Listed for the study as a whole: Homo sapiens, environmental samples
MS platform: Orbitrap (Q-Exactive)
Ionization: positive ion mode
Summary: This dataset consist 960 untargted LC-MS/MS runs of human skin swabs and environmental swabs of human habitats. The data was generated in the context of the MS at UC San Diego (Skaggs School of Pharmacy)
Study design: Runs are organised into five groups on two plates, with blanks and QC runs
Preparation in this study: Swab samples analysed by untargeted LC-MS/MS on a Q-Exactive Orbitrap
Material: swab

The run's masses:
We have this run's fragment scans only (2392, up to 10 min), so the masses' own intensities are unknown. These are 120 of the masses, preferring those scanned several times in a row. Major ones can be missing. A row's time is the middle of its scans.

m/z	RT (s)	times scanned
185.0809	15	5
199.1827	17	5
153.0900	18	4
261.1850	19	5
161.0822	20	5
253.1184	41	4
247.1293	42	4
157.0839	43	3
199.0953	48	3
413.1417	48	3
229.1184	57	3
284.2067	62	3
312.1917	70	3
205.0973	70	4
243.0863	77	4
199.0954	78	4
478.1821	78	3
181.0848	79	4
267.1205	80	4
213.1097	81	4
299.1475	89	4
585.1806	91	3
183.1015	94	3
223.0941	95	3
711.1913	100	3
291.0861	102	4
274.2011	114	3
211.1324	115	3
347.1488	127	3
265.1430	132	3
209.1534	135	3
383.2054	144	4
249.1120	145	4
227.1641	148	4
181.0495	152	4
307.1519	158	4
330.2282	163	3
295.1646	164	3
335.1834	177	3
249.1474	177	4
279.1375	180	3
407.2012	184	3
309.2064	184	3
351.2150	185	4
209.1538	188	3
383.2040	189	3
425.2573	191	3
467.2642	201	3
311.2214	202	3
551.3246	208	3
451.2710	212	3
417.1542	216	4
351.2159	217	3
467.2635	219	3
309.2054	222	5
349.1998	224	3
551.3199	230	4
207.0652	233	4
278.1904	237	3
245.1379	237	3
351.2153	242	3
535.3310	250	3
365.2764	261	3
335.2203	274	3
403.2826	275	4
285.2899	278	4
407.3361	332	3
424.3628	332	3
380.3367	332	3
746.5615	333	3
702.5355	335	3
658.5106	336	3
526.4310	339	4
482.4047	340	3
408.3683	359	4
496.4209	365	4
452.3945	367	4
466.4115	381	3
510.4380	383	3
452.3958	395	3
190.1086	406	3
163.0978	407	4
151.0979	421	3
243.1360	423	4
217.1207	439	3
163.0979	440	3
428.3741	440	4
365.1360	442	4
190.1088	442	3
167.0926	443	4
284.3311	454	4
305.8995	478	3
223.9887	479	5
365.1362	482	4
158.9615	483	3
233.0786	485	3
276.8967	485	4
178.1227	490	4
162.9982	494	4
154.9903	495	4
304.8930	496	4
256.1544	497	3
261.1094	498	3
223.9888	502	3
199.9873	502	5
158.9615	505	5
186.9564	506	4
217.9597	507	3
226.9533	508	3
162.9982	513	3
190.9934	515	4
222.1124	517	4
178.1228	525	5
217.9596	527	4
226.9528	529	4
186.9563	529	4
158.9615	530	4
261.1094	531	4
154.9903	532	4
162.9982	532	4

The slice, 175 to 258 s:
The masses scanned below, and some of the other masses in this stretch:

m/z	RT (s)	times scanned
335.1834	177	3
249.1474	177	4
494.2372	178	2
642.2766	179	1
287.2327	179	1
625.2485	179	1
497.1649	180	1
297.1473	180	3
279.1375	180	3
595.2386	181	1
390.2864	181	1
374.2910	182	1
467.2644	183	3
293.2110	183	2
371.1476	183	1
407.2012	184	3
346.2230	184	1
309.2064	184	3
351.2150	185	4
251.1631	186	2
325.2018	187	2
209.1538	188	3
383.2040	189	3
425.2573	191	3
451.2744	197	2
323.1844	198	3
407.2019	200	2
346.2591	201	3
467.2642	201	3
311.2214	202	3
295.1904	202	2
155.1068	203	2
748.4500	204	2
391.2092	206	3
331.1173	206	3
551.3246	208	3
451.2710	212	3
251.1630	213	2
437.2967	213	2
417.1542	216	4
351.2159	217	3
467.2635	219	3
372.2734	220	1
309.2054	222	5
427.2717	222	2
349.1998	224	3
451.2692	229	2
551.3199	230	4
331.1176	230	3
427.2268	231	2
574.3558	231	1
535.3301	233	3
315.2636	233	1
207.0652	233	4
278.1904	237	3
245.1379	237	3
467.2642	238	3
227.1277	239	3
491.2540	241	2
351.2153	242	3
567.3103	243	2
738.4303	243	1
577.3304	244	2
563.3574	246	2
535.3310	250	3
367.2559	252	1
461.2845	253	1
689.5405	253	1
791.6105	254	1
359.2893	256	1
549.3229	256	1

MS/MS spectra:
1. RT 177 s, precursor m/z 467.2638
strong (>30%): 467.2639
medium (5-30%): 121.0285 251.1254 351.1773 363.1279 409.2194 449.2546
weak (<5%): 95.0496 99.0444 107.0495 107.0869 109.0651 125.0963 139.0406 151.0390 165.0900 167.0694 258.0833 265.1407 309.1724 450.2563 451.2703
Neutral losses: H2O to 449.2546. Ion C23H40NaO8+, likely [M+Na]+ of C23H40O8; structure open. A better scan would help confirm this.

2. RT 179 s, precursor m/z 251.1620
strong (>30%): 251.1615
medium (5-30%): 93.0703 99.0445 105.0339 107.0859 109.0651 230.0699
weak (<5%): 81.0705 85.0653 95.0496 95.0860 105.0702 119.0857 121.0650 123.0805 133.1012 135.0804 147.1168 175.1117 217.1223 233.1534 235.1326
Ion formula probably C13H24NaO3+.

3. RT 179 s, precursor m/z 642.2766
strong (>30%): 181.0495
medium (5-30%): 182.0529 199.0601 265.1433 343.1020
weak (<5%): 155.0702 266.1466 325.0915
[M+NH4]+ of C30H40O14; a weak lead is COc1cc(C(=O)OCC2OC(OC3CC4(C)COC(C)(C3)C4(O)C=CC(C)=CC(=O)O)C(O)C(O)C2O)cc(OC)c1O or something close to it.

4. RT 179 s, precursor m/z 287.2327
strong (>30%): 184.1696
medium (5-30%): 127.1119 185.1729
Fragments: 184.1696 C11H22NO+, 127.1119 C8H15O+. [M+H]+ of C15H30N2O3, probably carboxymethyl-dimethyl-[3-(octanoylamino)propyl]azanium, CCCCCCCC(=O)NCCC[N+](C)(C)CC(=O)[O-].
Possible structures for C15H30N2O3 [M+H]+ (probability): carboxymethyl-dimethyl-[3-(octanoylamino)propyl]azanium, CCCCCCCC(=O)NCCC[N+](C)(C)CC(=O)[O-] (0.81); other (0.19)

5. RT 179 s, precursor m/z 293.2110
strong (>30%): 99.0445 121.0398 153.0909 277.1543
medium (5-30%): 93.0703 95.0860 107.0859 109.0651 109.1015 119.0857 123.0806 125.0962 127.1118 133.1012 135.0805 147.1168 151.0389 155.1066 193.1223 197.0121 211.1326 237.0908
Assigned ions: 211.1326 C12H19O3+, 153.0909 C9H13O2+, 135.0805 C9H11O+, 99.0445 C5H7O2+. Ion C18H29O3+, likely [M+H]+ of C18H28O3; structure open.

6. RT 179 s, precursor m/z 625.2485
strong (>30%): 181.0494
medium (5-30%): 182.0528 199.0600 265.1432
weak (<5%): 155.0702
Elutes with scan 3, and together they fit one molecule, C30H40O14, as [M+NH4]+ there and [M+H]+ here. [M+H]+ of C30H40O14; a weak lead is COc1cc(C(=O)OCC2OC(OC3CC4(C)COC(C)(C3)C4(O)C=CC(C)=CC(=O)O)C(O)C(O)C2O)cc(OC)c1O or something close to it. Likely class: Tannins.

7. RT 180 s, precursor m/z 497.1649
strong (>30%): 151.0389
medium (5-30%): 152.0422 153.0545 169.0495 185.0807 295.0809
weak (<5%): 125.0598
Assigned ions: 295.0809 C14H15O7+, 185.0807 C9H13O4+, 169.0495 C8H9O4+, 153.0545 C8H9O3+, 151.0389 C8H7O3+, 125.0598 C7H9O2+. [M+H]+ of C23H28O12; a weak lead is COc1cc(C(=O)OCC2OC(Oc3cc(OC)c(OC)c(OC)c3)C(O)C(O)C2O)ccc1O or something close to it. Likely class: Tannins.

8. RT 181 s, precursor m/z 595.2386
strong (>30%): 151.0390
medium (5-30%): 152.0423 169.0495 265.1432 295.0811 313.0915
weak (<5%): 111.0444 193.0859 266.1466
Ion formula probably C29H39O13+.

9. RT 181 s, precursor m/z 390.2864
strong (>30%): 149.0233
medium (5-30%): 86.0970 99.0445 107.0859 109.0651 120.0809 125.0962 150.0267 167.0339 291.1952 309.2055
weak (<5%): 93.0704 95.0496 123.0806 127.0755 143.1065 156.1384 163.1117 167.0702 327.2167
Small ions: 125.0962 C8H13O+, 120.0809 C8H10N+, 109.0651 C7H9O+, 107.0859 C8H11+, 99.0445 C5H7O2+.

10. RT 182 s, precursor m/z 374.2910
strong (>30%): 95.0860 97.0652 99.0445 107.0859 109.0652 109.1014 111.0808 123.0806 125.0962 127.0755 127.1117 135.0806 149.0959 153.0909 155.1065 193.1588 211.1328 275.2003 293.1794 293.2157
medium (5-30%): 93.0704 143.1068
Ion formula probably C20H40NO5+. This spectrum alone may not be enough to confirm it.

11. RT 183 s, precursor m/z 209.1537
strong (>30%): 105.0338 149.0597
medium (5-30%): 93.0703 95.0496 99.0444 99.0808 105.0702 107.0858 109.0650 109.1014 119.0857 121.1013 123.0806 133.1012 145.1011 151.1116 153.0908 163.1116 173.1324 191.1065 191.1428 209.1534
Neutral losses: C4H8 to 153.0908. Fragments: 153.0908 C9H13O2+, 133.1012 C10H13+, 105.0338 C7H5O+, 99.0444 C5H7O2+. Composition C13H21O2+; not identified further. May be an in-source fragment.

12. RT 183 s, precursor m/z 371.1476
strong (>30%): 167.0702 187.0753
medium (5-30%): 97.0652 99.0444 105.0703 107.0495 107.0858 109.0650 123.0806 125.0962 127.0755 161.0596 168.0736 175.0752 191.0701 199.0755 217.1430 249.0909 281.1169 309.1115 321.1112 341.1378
Neutral losses: CH2O to 341.1378. Ion formula probably C21H23O6+.
Possible structures for C21H24O7 [M+H-H2O]+ (probability): Simulanol, COc1cc(C2Oc3c(OC)cc(C=CCO)cc3C2CO)cc(OC)c1O (0.20); other (0.80)

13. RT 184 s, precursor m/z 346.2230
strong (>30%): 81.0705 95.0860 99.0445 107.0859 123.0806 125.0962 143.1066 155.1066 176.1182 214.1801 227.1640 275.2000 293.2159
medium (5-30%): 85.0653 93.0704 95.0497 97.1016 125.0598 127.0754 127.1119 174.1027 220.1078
Neutral losses: C5H8O4 to 214.1801. Ion formula probably C17H32NO6+.

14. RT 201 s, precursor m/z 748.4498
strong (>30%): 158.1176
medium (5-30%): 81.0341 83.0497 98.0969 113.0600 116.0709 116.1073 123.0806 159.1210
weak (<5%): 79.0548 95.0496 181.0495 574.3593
Ion C37H66NO14+, likely [M+H]+ of C37H65NO14; structure open. A better scan would help confirm this.
Possible structures for C37H65NO14 [M+H]+ (probability): erythromycin E, CCC1OC(=O)C2COC3(CC(C)(OC)C(O)C(C)O3)OC2C(C)C(OC2OC(C)CC(N(C)C)C2O)C(C)(O)CC(C)C(=O)C(C)C(O)C1(C)O (0.35); other (0.65)

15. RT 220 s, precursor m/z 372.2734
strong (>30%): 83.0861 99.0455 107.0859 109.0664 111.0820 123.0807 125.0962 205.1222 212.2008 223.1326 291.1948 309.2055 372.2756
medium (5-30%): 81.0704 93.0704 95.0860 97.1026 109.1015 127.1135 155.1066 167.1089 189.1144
Ion formula probably C20H38NO5+.

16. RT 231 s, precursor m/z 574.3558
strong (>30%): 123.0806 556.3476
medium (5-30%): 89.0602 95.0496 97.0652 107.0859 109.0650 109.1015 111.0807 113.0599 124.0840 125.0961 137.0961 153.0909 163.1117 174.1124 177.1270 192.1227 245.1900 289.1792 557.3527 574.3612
Neutral losses: H2O to 556.3476. Assigned product ions: 556.3476 C29H50NO9+, 137.0961 C9H13O+, 123.0806 C8H11O+, 113.0599 C6H9O2+. Ion C29H52NO10+, likely [M+H]+ of C29H51NO10; structure open.

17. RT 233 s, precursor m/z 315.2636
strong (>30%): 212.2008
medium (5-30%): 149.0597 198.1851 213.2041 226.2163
Assigned ions: 226.2163 C14H28NO+, 212.2008 C13H26NO+, 198.1851 C12H24NO+, 149.0597 C9H9O2+. [M+H]+ of C17H34N2O3; best candidate, uncertain: 2-[3-(decanoylamino)propyl-dimethylazaniumyl]acetate, CCCCCCCCCC(=O)NCCC[N+](C)(C)CC(=O)[O-].
Possible structures for C17H34N2O3 [M+H]+ (probability): 2-[3-(decanoylamino)propyl-dimethylazaniumyl]acetate, CCCCCCCCCC(=O)NCCC[N+](C)(C)CC(=O)[O-] (0.64); other (0.36)

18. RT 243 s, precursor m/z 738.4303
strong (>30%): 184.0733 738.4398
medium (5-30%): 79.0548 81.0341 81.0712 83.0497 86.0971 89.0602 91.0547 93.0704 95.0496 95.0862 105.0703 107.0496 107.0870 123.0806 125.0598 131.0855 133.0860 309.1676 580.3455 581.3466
Small ions: 95.0496 C6H7O+, 89.0602 C4H9O2+, 83.0497 C5H7O+, 81.0341 C5H5O+, 79.0548 C6H7+.

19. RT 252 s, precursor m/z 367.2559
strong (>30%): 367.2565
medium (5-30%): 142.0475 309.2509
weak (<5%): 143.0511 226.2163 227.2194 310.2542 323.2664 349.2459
Neutral losses: H2O to 349.2459, CO2 to 323.2664. Likely CCCCCCCCCCCC(=O)NCCN(CCO)CC(=O)O or a close isomer (C18H36N2O4, [M+Na]+).

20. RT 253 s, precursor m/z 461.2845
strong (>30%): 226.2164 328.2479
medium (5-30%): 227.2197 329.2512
Ion formula probably C22H41N2O8+. This ion alone may not settle the call.

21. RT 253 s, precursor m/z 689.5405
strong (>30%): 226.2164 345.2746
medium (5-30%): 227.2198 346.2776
Elutes with scan 19, and together they fit one molecule, C18H36N2O4, as [M+Na]+ there and [2M+H]+ here. That would make the ion C36H73N4O8+.

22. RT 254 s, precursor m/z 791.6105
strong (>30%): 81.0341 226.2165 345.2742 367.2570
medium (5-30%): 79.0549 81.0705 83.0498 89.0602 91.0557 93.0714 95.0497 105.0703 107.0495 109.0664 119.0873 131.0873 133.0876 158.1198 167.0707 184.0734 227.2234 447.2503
Small ions: 95.0497 C6H7O+, 89.0602 C4H9O2+, 83.0498 C5H7O+, 81.0341 C5H5O+, 79.0549 C6H7+.

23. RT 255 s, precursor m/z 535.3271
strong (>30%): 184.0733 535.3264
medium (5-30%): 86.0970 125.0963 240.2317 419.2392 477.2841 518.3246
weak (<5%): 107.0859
Small ions: 125.0963 C8H13O+, 86.0970 C5H12N+.

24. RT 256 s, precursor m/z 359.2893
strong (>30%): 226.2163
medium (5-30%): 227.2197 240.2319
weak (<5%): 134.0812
Fragments: 240.2319 C15H30NO+, 226.2163 C14H28NO+, 134.0812 C5H12NO3+. Ion C19H39N2O4+, likely [M+H]+ of C19H38N2O4; structure open.
Possible structures for C19H38N2O4 [M+H]+ (probability): CCCCCCCCCCCC(=O)NCCN(CCO)C(C)C(=O)O (0.14); CCCCCCCCCCCC(=O)NCCN(CCO)CCC(=O)O (0.11); other (0.75)

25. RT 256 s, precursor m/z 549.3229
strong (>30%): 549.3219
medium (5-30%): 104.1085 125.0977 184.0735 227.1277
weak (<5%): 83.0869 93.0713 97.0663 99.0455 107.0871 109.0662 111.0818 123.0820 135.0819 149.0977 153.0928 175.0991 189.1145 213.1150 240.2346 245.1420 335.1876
Not annotated.

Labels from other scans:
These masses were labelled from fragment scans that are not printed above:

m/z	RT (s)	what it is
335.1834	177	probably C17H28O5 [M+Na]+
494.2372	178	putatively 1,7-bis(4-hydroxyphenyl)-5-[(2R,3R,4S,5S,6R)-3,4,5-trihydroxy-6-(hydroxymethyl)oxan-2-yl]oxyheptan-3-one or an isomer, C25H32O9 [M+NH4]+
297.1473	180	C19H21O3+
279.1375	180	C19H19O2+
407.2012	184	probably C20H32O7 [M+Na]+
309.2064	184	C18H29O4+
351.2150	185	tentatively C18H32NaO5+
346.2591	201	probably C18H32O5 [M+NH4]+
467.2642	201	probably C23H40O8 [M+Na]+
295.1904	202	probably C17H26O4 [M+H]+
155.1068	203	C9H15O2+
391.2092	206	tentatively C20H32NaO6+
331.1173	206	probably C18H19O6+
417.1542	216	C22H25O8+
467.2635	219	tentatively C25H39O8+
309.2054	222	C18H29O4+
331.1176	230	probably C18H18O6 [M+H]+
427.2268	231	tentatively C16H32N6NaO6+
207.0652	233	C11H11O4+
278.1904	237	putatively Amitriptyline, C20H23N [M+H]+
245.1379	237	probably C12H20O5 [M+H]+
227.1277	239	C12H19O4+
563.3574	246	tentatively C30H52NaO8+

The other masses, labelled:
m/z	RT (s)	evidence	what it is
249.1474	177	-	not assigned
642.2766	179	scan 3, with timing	probably [M+NH4]+ of the molecule that gives 625.2485 (C30H40O14)
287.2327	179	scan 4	likely carboxymethyl-dimethyl-[3-(octanoylamino)propyl]azanium, C15H30N2O3 [M+H]+, usually a lab contaminant
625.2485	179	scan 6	tentatively COc1cc(C(=O)OCC2OC(OC3CC4(C)COC(C)(C3)C4(O)C=CC(C)=CC(=O)O)C(O)C(O)C2O)cc(OC)c1O or an isomer, C30H40O14 [M+H]+
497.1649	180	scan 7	tentatively COc1cc(C(=O)OCC2OC(Oc3cc(OC)c(OC)c(OC)c3)C(O)C(O)C2O)ccc1O or an isomer, C23H28O12 [M+H]+
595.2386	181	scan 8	tentatively C29H39O13+
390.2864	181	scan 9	not assigned
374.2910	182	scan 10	tentatively C20H40NO5+
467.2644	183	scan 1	probably C23H40O8 [M+Na]+
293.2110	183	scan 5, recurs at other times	probably C18H28O3 [M+H]+ (perhaps background, or a peak's tail)
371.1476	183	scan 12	tentatively C21H23O6+
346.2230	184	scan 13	tentatively C17H32NO6+
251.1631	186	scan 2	tentatively C13H24NaO3+
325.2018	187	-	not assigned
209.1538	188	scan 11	C13H21O2+
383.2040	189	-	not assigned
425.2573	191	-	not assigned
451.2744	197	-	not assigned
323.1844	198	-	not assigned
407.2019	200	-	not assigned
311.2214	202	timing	probably [M+H-H2O]+ of the molecule that gives 346.2591 (C18H32O5)
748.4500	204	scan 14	probably C37H65NO14 [M+H]+
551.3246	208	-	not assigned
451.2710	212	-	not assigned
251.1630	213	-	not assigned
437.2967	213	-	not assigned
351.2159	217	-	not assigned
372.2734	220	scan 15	tentatively C20H38NO5+
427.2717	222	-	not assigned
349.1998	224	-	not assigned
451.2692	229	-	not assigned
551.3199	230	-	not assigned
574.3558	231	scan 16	probably C29H51NO10 [M+H]+
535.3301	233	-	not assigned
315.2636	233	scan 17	tentatively 2-[3-(decanoylamino)propyl-dimethylazaniumyl]acetate, C17H34N2O3 [M+H]+, usually a lab contaminant
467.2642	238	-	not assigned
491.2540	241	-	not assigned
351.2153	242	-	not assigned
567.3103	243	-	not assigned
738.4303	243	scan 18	not assigned
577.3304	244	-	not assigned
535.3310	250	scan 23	not assigned
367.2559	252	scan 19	likely CCCCCCCCCCCC(=O)NCCN(CCO)CC(=O)O or an isomer, C18H36N2O4 [M+Na]+, usually a lab contaminant
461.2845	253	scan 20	tentatively C22H41N2O8+
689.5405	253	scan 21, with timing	probably [2M+H]+ of the molecule that gives 367.2559 (likely CCCCCCCCCCCC(=O)NCCN(CCO)CC(=O)O or an isomer), usually a lab contaminant
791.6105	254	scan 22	not assigned
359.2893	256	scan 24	probably C19H38N2O4 [M+H]+
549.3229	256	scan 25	not assigned

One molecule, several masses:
- At 179 s, 2 masses probably come from one molecule, tentatively COc1cc(C(=O)OCC2OC(OC3CC4(C)COC(C)(C3)C4(O)C=CC(C)=CC(=O)O)C(O)C(O)C2O)cc(OC)c1O or an isomer (C30H40O14): 625.2485 [M+H]+ and 642.2766 [M+NH4]+.
- At 201 s, 2 masses probably come from one molecule, C18H32O5: 346.2591 [M+NH4]+ and 311.2214 [M+H-H2O]+.
- At 252 s, 2 masses probably come from one molecule, likely CCCCCCCCCCCC(=O)NCCN(CCO)CC(=O)O or an isomer (C18H36N2O4), usually a lab contaminant: 367.2559 [M+Na]+ and 689.5405 [2M+H]+.